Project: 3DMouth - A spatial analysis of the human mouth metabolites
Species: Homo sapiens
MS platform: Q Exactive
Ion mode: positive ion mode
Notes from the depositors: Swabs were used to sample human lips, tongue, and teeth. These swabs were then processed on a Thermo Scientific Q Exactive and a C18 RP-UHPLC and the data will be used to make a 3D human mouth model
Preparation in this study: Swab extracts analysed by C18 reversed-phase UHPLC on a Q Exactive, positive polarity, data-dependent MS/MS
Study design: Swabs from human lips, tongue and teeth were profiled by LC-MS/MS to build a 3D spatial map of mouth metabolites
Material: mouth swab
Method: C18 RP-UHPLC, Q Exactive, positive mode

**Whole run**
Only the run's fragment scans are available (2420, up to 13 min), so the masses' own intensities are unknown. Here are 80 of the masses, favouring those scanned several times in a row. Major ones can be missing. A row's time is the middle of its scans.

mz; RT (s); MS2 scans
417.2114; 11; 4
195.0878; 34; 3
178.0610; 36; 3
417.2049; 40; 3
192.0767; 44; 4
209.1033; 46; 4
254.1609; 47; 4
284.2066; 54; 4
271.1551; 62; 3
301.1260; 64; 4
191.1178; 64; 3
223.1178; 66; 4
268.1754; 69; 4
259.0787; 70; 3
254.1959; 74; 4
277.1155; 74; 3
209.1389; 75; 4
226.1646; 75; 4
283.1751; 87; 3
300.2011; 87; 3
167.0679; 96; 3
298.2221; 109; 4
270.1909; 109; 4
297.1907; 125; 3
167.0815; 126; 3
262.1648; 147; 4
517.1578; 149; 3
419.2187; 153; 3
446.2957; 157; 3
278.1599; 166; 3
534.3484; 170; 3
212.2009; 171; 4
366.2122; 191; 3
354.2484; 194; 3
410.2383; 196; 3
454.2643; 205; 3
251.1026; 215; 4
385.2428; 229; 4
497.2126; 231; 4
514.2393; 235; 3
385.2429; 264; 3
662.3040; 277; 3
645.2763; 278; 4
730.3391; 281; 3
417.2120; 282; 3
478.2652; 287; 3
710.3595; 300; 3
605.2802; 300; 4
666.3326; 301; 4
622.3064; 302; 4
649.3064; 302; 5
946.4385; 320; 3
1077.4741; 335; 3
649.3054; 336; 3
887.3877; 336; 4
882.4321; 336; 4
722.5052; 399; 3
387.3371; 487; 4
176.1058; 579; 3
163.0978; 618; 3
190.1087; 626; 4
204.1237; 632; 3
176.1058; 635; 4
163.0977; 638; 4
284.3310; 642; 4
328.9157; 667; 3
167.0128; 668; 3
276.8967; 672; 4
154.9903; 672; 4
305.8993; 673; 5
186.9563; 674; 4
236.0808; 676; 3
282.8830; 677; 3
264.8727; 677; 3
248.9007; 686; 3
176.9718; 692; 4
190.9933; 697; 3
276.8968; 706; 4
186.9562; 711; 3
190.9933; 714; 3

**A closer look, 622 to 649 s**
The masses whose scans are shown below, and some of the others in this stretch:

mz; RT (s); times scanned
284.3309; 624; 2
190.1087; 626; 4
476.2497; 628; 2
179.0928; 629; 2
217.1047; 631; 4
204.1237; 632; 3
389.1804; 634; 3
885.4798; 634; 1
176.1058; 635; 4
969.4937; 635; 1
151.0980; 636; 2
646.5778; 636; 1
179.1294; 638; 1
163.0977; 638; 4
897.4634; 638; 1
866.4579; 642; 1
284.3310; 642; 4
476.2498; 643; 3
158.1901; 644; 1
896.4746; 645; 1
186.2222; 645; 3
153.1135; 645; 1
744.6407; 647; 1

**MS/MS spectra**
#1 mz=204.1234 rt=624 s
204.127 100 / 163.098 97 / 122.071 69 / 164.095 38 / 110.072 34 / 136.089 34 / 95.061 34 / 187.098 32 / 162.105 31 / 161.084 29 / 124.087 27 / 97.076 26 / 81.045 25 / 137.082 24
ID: The ion is C10H14N5+. This scan alone may not settle the call. Estimated probability 0.98.
Annotated peaks: 81.045 C4H5N2+; 95.061 C5H7N2+; 97.076 C5H9N2+; 110.072 C5H8N3+; 122.071 C6H8N3+; 124.087 C6H10N3+; 136.089 C7H10N3+; 137.082 C6H9N4+; 161.084 C8H9N4+; 162.105 C9H12N3+; 163.098 C8H11N4+; 164.095 C7H10N5+; 187.098 C10H11N4+; 204.127 precursor

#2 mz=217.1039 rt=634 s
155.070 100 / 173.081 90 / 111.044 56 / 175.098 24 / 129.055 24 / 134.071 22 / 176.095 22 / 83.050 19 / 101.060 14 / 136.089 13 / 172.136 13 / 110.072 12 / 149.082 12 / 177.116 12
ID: Tentative composition C9H14N4NaO+. This scan alone may not settle the call. Estimated probability 0.86.
Annotated peaks: 83.050 C5H7O+; 110.072 C5H8N3+; 136.089 C7H10N3+; 177.116 C9H13N4+

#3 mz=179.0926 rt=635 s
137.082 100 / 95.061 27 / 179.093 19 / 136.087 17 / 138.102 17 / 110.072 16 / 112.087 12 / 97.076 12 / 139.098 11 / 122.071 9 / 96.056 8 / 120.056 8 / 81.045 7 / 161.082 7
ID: Ion C8H11N4O+, likely [M+H]+ of C8H10N4O; structure open. Estimated probability 0.83.
Annotated peaks: 81.045 C4H5N2+; 95.061 C5H7N2+; 96.056 C4H6N3+; 97.076 C5H9N2+; 110.072 C5H8N3+; 112.087 C5H10N3+; 120.056 C6H6N3+; 122.071 C6H8N3+; 136.087 C7H10N3+; 137.082 C6H9N4+; 161.082 C8H9N4+; 179.093 precursor

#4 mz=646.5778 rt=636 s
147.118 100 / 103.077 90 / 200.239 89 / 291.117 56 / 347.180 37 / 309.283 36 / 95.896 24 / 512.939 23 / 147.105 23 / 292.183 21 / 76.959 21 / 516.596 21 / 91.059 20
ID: Tentative composition C41H76NO4+. This scan alone may not settle the call. Estimated probability 0.70.
Annotated peaks: 103.077 C5H11O2+; 147.118 C11H15+; 200.239 C13H30N+; 309.283 C20H37O2+

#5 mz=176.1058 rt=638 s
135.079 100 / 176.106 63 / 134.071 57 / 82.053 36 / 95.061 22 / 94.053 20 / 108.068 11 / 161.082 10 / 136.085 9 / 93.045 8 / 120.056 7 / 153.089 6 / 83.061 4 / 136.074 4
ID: Tentative composition C11H14NO+. This scan alone may not settle the call.

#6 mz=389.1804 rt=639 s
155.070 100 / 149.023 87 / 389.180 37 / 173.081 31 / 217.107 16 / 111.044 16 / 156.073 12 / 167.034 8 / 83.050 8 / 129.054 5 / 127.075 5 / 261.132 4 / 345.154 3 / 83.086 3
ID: Tentatively 1,4,7,14,17-pentaoxacyclotricosane-8,13,18,23-tetrone, O=C1CCCCC(=O)OCCOC(=O)CCCCC(=O)OCCOCCO1 (C18H28O9, [M+H]+). Estimated probability 0.65.
Structure candidates for C18H28O9 [M+H]+, most likely first: 1,4,7,14,17-pentaoxacyclotricosane-8,13,18,23-tetrone, O=C1CCCCC(=O)OCCOC(=O)CCCCC(=O)OCCOCCO1 0.65; not listed 0.35
Annotated peaks: 83.050 C5H7O+; 111.044 C6H7O2+; 127.075 C7H11O2+; 129.054 C6H9O3+; 149.023 C8H5O3+; 167.034 C8H7O4+; 217.107 C10H17O5+; 389.180 precursor

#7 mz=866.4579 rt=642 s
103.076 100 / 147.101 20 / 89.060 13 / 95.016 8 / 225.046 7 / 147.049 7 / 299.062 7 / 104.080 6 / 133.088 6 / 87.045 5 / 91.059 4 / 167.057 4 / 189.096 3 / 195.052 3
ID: Fragments with one fitting formula: 89.060 C4H9O2+, 87.045 C4H7O2+.

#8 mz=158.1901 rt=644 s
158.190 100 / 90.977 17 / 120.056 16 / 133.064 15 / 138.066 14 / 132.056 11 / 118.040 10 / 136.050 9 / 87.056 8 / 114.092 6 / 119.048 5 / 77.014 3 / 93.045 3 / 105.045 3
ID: Reads as inorganic or metal-containing ion. This scan alone may not settle the call. Estimated probability 0.74.

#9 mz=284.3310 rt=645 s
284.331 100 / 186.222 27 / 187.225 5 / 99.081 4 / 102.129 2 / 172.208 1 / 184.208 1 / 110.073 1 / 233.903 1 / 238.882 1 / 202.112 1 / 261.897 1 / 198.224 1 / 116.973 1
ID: Tentative composition C19H42N+. This scan alone may not settle the call. Estimated probability 0.81.
Annotated peaks: 102.129 C6H16N+; 172.208 C11H26N+; 184.208 C12H26N+; 186.222 C12H28N+; 284.331 precursor

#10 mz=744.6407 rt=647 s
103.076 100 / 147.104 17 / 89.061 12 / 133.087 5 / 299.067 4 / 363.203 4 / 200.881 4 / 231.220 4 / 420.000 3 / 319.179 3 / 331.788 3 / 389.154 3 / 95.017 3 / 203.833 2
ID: Fragments with one fitting formula: 89.061 C4H9O2+. Candidate ion formulas, none certain: C43H86NO8+, score 0.22.

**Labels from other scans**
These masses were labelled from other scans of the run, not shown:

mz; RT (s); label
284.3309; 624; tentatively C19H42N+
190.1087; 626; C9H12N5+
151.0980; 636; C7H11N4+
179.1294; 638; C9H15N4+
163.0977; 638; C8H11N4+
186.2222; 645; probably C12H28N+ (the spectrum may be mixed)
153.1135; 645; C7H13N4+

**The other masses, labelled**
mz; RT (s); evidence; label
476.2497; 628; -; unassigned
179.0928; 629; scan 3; probably C8H10N4O [M+H]+
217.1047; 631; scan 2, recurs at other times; tentatively C9H14N4NaO+ (perhaps background, or a peak's tail)
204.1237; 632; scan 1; probably C10H14N5+
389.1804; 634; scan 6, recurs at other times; tentatively 1,4,7,14,17-pentaoxacyclotricosane-8,13,18,23-tetrone, C18H28O9 [M+H]+, usually a lab contaminant (perhaps background, or a peak's tail)
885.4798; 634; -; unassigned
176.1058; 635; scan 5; tentatively C11H14NO+
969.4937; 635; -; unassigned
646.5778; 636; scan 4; tentatively C41H76NO4+
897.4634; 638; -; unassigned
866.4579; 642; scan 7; unassigned
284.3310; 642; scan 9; tentatively C19H42N+
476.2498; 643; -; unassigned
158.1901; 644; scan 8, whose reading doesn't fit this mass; unassigned
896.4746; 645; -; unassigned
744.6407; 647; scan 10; unassigned